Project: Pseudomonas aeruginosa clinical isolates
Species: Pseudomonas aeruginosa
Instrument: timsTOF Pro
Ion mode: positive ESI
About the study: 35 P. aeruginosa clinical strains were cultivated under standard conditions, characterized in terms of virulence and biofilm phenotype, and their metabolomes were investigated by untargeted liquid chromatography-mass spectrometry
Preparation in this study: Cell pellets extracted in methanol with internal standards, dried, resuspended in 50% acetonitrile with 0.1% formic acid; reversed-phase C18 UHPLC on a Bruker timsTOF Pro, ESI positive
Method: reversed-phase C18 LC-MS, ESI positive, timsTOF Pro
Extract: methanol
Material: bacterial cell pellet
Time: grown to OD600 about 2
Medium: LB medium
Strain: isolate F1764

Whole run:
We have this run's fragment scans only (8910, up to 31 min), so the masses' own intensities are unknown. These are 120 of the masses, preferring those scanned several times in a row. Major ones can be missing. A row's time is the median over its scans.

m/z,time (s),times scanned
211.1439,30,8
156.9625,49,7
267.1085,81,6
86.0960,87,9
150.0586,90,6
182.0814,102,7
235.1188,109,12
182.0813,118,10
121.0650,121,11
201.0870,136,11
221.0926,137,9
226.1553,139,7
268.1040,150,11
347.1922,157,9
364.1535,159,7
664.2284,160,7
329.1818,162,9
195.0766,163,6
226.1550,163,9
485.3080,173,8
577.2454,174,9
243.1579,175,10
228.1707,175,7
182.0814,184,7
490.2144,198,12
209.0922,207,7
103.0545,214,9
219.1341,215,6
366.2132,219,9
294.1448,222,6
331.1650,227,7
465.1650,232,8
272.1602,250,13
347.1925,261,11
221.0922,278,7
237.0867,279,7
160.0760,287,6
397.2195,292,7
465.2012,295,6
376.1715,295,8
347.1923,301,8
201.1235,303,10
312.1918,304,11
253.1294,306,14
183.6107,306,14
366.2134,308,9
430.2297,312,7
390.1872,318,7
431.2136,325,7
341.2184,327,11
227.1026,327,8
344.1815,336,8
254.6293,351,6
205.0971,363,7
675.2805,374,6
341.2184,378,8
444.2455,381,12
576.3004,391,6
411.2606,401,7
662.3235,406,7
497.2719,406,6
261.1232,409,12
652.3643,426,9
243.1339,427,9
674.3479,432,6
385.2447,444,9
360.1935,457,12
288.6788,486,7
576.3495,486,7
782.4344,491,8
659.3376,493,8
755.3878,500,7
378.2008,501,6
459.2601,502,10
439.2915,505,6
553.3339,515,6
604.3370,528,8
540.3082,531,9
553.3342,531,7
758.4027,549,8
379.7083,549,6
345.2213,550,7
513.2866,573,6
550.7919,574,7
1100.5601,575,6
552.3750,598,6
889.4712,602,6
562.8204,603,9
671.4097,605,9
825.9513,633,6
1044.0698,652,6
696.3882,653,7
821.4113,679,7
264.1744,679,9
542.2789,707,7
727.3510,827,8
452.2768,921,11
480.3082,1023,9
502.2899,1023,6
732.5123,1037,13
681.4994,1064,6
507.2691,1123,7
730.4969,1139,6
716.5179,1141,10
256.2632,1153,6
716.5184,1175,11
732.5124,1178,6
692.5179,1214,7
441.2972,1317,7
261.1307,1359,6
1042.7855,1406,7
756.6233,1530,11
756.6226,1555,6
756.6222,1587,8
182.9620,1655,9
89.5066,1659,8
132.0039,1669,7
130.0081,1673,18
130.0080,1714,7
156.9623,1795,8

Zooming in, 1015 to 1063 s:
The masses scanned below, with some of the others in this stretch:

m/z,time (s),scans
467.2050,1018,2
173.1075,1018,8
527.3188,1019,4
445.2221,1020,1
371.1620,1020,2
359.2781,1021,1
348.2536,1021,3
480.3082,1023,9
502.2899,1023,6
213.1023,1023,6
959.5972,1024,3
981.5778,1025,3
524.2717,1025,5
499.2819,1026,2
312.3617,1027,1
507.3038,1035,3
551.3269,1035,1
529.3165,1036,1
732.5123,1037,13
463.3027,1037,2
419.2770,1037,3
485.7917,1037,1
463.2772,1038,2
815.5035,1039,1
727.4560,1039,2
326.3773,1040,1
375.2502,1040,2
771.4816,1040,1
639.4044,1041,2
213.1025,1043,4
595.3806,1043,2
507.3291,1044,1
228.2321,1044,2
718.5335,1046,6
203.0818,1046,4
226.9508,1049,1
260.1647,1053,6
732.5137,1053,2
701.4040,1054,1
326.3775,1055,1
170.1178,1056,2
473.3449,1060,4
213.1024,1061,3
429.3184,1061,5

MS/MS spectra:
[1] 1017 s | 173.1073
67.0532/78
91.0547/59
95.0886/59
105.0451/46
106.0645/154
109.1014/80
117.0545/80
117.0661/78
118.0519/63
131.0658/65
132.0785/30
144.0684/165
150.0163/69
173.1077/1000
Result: The ion is C11H13N2+.

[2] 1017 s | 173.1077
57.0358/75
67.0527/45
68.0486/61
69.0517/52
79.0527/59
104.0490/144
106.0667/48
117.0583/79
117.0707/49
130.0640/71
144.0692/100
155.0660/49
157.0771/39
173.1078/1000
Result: Best ion formula, uncertain: C11H13N2+.
Assigned peaks:
- 68.0486 C4H6N+
- 104.0490 C7H6N+
- 117.0583 C8H7N+•
- 117.0707 C9H9+
- 144.0692 C9H8N2+•
- 157.0771 C10H9N2+
- 173.1078 C11H13N2+ precursor

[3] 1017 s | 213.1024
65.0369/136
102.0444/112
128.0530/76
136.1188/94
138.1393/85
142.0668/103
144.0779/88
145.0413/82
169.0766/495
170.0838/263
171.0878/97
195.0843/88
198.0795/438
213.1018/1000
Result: C13H13N2O+; most likely C13H12N2O as [M+H]+. No structure assigned. A better scan would help confirm this.
Ranked candidates for C13H12N2O [M+H]+:
- Harmine, COc1ccc2c(c1)[nH]c1c(C)nccc12: 0.23
- 6-Methoxyharman, COc1ccc2[nH]c3c(C)nccc3c2c1: 0.08
- 7-methoxy-1-methyl-2H-pyrido[3,4-b]indole, COc1ccc2c3cc[nH]c(C)c-3nc2c1: 0.04
- other: 0.65
Assigned peaks:
- 169.0766 C11H9N2+
- 170.0838 C11H10N2+•
- 198.0795 C12H10N2O+•
- 213.1018 C13H13N2O+ precursor

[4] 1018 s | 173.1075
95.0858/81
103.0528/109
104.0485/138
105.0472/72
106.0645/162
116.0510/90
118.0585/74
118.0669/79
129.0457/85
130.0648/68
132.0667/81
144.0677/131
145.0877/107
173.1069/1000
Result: The ion is C11H13N2+.

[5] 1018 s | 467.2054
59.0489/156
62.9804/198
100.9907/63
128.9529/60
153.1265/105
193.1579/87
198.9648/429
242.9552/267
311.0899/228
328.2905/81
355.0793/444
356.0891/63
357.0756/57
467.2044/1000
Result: Best ion formula, uncertain: C25H32NaO7+. A better scan would help confirm this.

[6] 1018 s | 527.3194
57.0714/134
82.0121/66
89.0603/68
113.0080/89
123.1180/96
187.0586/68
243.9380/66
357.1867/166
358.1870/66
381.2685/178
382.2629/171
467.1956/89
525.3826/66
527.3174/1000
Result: Best ion formula, uncertain: C26H48NaO9+.

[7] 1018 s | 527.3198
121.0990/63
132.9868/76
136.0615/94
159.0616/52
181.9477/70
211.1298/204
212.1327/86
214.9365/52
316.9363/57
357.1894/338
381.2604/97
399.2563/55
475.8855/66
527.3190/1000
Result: [M+Na]+ of C26H48O9; a weak lead is Rha-C10-C10, CCCCCCCC(CC(=O)O)OC(=O)CC(CCCCCCC)OC1OC(C)C(O)C(O)C1O or something close to it.

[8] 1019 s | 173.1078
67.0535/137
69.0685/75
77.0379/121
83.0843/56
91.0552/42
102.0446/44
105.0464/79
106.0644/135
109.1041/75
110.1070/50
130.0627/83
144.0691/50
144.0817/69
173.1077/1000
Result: Best ion formula, uncertain: C11H13N2+. A better scan would help confirm this.
Assigned peaks:
- 67.0535 C5H7+
- 77.0379 C6H5+
- 91.0552 C7H7+
- 106.0644 C7H8N+
- 144.0691 C9H8N2+•
- 144.0817 C10H10N+
- 173.1077 C11H13N2+ precursor

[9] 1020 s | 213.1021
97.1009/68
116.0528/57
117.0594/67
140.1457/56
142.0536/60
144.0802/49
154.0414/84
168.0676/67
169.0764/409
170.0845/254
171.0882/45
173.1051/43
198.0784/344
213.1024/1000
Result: [M+H]+ of C13H12N2O, probably Harmine, COc1ccc2c(c1)[nH]c1c(C)nccc12.
Ranked candidates for C13H12N2O [M+H]+:
- Harmine, COc1ccc2c(c1)[nH]c1c(C)nccc12: 0.83
- other: 0.17
Assigned peaks:
- 142.0536 C9H6N2+•
- 144.0802 C10H10N+
- 154.0414 C11H6O+•
- 168.0676 C11H8N2+•
- 169.0764 C11H9N2+
- 170.0845 C11H10N2+•
- 198.0784 C12H10N2O+•
- 213.1024 C13H13N2O+ precursor

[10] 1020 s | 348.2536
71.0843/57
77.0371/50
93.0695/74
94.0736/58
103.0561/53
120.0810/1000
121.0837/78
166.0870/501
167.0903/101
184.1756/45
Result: The ion is C21H34NO3+. A better scan would help confirm this.
Assigned peaks:
- 93.0695 C7H9+
- 120.0810 C8H10N+
- 166.0870 C9H12NO2+

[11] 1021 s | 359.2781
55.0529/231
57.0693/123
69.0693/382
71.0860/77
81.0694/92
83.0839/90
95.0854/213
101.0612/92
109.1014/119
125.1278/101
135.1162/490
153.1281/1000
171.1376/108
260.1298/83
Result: C20H39O5+; most likely C20H38O5 as [M+H]+. No structure assigned.
Ranked candidates for C20H38O5 [M+H]+:
- 10-(10-hydroxydecanoyloxy)decanoic acid, O=C(O)CCCCCCCCCOC(=O)CCCCCCCCCO (in silico): 0.10
- 3-(10-hydroxydecanoyloxy)decanoic acid, CCCCCCCC(CC(=O)O)OC(=O)CCCCCCCCCO: 0.06
- other: 0.84
Assigned peaks:
- 57.0693 C4H9+
- 69.0693 C5H9+
- 71.0860 C5H11+
- 81.0694 C6H9+
- 95.0854 C7H11+
- 109.1014 C8H13+
- 135.1162 C10H15+
- 153.1281 C10H17O+
- 171.1376 C10H19O2+

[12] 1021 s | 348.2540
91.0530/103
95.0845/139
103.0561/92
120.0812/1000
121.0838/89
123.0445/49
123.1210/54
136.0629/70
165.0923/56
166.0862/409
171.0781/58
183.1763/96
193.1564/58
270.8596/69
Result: Best ion formula, uncertain: C21H34NO3+. A better scan would help confirm this.
Assigned peaks:
- 120.0812 C8H10N+
- 123.0445 C7H7O2+
- 166.0862 C9H12NO2+

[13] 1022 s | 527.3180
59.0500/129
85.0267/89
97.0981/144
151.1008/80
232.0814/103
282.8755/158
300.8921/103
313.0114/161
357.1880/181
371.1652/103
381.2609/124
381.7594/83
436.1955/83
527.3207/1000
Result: [M+Na]+ of C26H48O9; a weak lead is Rha-C10-C10, CCCCCCCC(CC(=O)O)OC(=O)CC(CCCCCCC)OC1OC(C)C(O)C(O)C1O or something close to it.

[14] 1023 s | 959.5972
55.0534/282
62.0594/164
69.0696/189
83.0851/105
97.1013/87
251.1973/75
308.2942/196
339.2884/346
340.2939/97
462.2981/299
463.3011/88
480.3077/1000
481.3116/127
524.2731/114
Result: Low-mass fragments fit 97.1013 C7H13+, 83.0851 C6H11+, 69.0696 C5H9+, 62.0594 C2H8NO+, 55.0534 C4H7+.

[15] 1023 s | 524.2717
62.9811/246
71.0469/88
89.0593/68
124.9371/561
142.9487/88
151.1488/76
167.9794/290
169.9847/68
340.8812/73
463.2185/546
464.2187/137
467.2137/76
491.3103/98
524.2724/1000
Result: Low-mass fragments fit 151.1488 C11H19+, 89.0593 C4H9O2+.

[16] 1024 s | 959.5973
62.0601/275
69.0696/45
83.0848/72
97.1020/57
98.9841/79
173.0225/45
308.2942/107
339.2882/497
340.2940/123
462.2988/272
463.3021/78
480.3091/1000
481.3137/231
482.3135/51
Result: Low-mass fragments fit 97.1020 C7H13+, 83.0848 C6H11+, 62.0601 C2H8NO+.

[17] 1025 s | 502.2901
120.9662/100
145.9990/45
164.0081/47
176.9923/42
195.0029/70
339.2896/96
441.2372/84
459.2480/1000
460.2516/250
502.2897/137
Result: [M+Na]+ of LPE 18:1, C23H46NO7P; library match, given at the level the spectrum supports. Double-bond position and branching are not determined.
Assigned peaks:
- 164.0081 C2H8NNaO4P+
- 176.9923 C3H7NaO5P+
- 195.0029 C3H9NaO6P+
- 339.2896 C21H39O3+
- 441.2372 C21H39NaO6P+
- 459.2480 C21H41NaO7P+
- 502.2897 C23H46NNaO7P+ precursor

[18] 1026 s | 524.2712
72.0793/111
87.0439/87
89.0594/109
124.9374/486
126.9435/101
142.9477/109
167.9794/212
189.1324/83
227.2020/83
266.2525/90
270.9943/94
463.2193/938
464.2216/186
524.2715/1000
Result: Elutes with scan 17, and the two masses fit one molecule, C23H46NO7P, as [M+Na]+ there and [M+2Na-H]+ here. Going by this scan only: Low-mass fragments fit 89.0594 C4H9O2+, 87.0439 C4H7O2+.

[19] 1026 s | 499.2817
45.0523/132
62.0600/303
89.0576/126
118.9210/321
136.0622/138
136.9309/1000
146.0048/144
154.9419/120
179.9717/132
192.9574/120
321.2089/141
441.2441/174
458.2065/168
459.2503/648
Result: Low-mass fragments fit 62.0600 C2H8NO+.

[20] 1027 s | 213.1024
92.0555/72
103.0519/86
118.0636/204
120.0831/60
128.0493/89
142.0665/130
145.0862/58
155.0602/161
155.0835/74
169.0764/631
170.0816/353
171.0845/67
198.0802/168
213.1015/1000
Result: The ion is C13H13N2O+. A better scan would help confirm this.

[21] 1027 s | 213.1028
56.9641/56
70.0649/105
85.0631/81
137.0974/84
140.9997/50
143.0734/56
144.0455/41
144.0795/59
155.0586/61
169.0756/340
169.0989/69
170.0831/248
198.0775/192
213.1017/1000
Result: [M+H]+ of C13H12N2O; a weak lead is Harmine, COc1ccc2c(c1)[nH]c1c(C)nccc12 or something close to it. A better scan would help confirm this.
Ranked candidates for C13H12N2O [M+H]+:
- Harmine, COc1ccc2c(c1)[nH]c1c(C)nccc12: 0.39
- 6-Methoxyharman, COc1ccc2[nH]c3c(C)nccc3c2c1: 0.17
- 7-methoxy-1-methyl-2H-pyrido[3,4-b]indole, COc1ccc2c3cc[nH]c(C)c-3nc2c1: 0.04
- other: 0.40
Assigned peaks:
- 70.0649 C4H8N+
- 143.0734 C10H9N+•
- 169.0756 C11H9N2+
- 170.0831 C11H10N2+•
- 213.1017 C13H13N2O+ precursor

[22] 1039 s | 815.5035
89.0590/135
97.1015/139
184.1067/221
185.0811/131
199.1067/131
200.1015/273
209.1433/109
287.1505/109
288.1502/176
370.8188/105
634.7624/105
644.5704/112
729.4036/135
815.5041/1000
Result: Low-mass fragments fit 97.1015 C7H13+, 89.0590 C4H9O2+. Commonly read as 89.0590 (polyethylene glycol unit), though other structures fit.

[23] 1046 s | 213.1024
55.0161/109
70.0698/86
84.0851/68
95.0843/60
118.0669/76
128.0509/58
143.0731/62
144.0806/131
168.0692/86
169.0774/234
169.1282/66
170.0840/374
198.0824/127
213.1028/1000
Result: C13H13N2O+; most likely C13H12N2O as [M+H]+. No structure assigned.

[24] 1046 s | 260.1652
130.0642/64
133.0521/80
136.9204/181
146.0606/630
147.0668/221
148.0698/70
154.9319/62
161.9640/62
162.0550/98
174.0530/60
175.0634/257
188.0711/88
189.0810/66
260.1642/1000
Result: [M+H]+ of C16H21NO2; best candidate, uncertain: 2-heptyl-3-hydroxy-4(1H)-Quinolone, CCCCCCCc1nc2ccccc2c(O)c1O. Class: Quinolines and derivatives. A better scan would help confirm this.
Ranked candidates for C16H21NO2 [M+H]+:
- 2-heptyl-3-hydroxy-4(1H)-Quinolone, CCCCCCCc1nc2ccccc2c(O)c1O: 0.68
- other: 0.32
Assigned peaks:
- 133.0521 C8H7NO+•
- 146.0606 C9H8NO+
- 162.0550 C9H8NO2+
- 175.0634 C10H9NO2+•
- 188.0711 C11H10NO2+
- 260.1642 C16H22NO2+ precursor

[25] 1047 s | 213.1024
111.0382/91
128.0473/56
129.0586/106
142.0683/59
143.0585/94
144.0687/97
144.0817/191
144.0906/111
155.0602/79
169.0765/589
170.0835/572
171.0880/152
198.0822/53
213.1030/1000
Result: [M+H]+, C13H12N2O, COc1ccc2c(c1)[nH]c1c(C)nccc12, Harmine [level 2].
Assigned peaks:
- 144.0687 C9H8N2+•
- 144.0817 C10H10N+
- 155.0602 C10H7N2+
- 169.0765 C11H9N2+
- 170.0835 C11H10N2+•
- 213.1030 C13H13N2O+ precursor

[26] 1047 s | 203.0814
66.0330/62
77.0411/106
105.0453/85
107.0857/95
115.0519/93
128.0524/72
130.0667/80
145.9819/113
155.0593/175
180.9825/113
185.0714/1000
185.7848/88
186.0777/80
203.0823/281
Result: [M+H]+ of C11H10N2O2, probably Vasicinone, O=c1c2ccccc2nc2n1CCC2O. A better scan would help confirm this.
Ranked candidates for C11H10N2O2 [M+H]+:
- Vasicinone, O=c1c2ccccc2nc2n1CCC2O: 0.81
- other: 0.19
Assigned peaks:
- 66.0330 C4H4N+
- 105.0453 C6H5N2+
- 107.0857 C8H11+
- 185.0714 C11H9N2O+
- 203.0823 C11H11N2O2+ precursor

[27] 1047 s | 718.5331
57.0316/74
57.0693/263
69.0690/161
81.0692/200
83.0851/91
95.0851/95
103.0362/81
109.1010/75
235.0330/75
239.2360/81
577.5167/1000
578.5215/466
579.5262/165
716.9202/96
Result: The ion is C39H77NO8P+. Class: Glycerophospholipids. A better scan would help confirm this.
Assigned peaks:
- 57.0693 C4H9+
- 69.0690 C5H9+
- 81.0692 C6H9+
- 83.0851 C6H11+
- 95.0851 C7H11+
- 109.1010 C8H13+
- 239.2360 C16H31O+
- 577.5167 C37H69O4+

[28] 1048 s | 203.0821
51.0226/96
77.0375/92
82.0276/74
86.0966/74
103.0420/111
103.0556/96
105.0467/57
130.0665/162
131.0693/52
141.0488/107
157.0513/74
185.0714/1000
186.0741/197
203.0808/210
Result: [M+H]+ of C11H10N2O2, probably Vasicinone, O=c1c2ccccc2nc2n1CCC2O. A better scan would help confirm this.
Ranked candidates for C11H10N2O2 [M+H]+:
- Vasicinone, O=c1c2ccccc2nc2n1CCC2O: 0.81
- other: 0.19
Assigned peaks:
- 51.0226 C4H3+
- 103.0420 C7H5N+•
- 185.0714 C11H9N2O+
- 203.0808 C11H11N2O2+ precursor

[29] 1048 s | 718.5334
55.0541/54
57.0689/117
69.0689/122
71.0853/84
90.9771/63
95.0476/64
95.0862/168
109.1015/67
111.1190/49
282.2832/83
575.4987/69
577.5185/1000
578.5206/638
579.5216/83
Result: phosphatidylethanolamine; PE 34:1; C39H76NO8P; [M+H]+.
Assigned peaks:
- 55.0541 C4H7+
- 57.0689 C4H9+
- 69.0689 C5H9+
- 71.0853 C5H11+
- 95.0862 C7H11+
- 109.1015 C8H13+
- 577.5185 C37H69O4+

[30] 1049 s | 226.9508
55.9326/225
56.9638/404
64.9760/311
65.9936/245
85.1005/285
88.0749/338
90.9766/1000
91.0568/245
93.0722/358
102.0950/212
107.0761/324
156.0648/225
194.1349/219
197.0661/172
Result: No confident match or formula.

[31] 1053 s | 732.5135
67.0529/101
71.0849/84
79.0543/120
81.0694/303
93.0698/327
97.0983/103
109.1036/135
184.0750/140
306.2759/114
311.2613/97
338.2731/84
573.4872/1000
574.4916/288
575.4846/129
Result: Best ion formula, uncertain: C39H75NO9P+.
Assigned peaks:
- 71.0849 C5H11+
- 79.0543 C6H7+
- 81.0694 C6H9+
- 93.0698 C7H9+
- 184.0750 C12H10NO+
- 573.4872 C37H65O4+

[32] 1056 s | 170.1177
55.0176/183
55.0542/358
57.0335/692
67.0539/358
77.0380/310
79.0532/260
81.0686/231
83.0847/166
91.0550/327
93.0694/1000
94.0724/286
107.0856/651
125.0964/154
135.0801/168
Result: The ion is C9H16NO2+.
Assigned peaks:
- 55.0176 C3H3O+
- 55.0542 C4H7+
- 57.0335 C3H5O+
- 67.0539 C5H7+
- 77.0380 C6H5+
- 83.0847 C6H11+
- 91.0550 C7H7+
- 93.0694 C7H9+
- 107.0856 C8H11+
- 125.0964 C8H13O+
- 135.0801 C9H11O+

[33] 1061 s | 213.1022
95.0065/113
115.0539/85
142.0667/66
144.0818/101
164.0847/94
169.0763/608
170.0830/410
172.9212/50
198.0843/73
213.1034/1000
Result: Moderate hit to Harmine, COc1ccc2c(c1)[nH]c1c(C)nccc12; C13H12N2O as [M+H]+. The formula is firmer than the structure.
Assigned peaks:
- 115.0539 C9H7+
- 144.0818 C10H10N+
- 169.0763 C11H9N2+
- 170.0830 C11H10N2+•
- 213.1034 C13H13N2O+ precursor

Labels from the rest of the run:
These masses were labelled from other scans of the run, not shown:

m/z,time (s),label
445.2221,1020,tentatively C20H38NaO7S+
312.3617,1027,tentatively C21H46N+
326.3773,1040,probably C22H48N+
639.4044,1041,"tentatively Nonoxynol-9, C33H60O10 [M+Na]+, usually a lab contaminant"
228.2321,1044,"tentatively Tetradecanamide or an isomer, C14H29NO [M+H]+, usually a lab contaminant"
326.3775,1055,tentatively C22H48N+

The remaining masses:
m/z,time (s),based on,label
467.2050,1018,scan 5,tentatively C25H32NaO7+
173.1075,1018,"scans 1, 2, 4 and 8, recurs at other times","probably C11H13N2+ (perhaps background, or a peak's tail)"
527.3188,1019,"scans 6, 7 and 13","tentatively Rha-C10-C10 or an isomer, C26H48O9 [M+Na]+"
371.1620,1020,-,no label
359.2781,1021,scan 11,probably C20H38O5 [M+H]+
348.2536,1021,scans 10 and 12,probably C21H34NO3+
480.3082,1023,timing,probably [M+H]+ of the molecule that gives 502.2899 (putatively LPE 18:1)
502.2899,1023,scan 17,"putatively LPE 18:1, C23H46NO7P [M+Na]+"
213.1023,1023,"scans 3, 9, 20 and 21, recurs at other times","likely Harmine, C13H12N2O [M+H]+ (perhaps background, or a peak's tail)"
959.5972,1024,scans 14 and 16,no label
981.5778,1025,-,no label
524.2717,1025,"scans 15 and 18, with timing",probably [M+2Na-H]+ of the molecule that gives 502.2899 (putatively LPE 18:1)
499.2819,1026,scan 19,no label
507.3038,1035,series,"probably a PEG-type polymer or detergent, one of a series with steps of C2H4O"
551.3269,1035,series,"probably a PEG-type polymer or detergent, one of a series with steps of C2H4O"
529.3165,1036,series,"probably a PEG-type polymer or detergent, one of a series with steps of C2H4O"
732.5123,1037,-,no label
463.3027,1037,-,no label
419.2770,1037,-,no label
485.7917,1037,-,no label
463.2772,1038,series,"probably a PEG-type polymer or detergent, one of a series with steps of C2H4O"
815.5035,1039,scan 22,no label
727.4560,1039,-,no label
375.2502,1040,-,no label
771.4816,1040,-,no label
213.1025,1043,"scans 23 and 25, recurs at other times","putatively Harmine, C13H12N2O [M+H]+ (perhaps background, or a peak's tail)"
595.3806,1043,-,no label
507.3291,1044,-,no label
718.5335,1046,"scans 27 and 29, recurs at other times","PE 34:1, C39H76NO8P [M+H]+ (perhaps background, or a peak's tail)"
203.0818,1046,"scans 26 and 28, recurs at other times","likely Vasicinone, C11H10N2O2 [M+H]+ (perhaps background, or a peak's tail)"
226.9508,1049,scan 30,no label
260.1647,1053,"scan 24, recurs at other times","tentatively 2-heptyl-3-hydroxy-4(1H)-Quinolone, C16H21NO2 [M+H]+ (perhaps background, or a peak's tail)"
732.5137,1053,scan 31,tentatively C39H75NO9P+
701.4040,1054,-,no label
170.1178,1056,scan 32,C9H16NO2+
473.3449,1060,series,"probably a PEG-type polymer or detergent, one of a series with steps of C2H4O"
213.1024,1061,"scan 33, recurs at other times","tentatively Harmine or an isomer, C13H12N2O [M+H]+ (perhaps background, or a peak's tail)"
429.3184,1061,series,"probably a PEG-type polymer or detergent, one of a series with steps of C2H4O"

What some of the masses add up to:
- At 1023 s, 3 masses probably come from one molecule, putatively LPE 18:1 (C23H46NO7P): 502.2899 [M+Na]+, 480.3082 [M+H]+ and 524.2717 [M+2Na-H]+.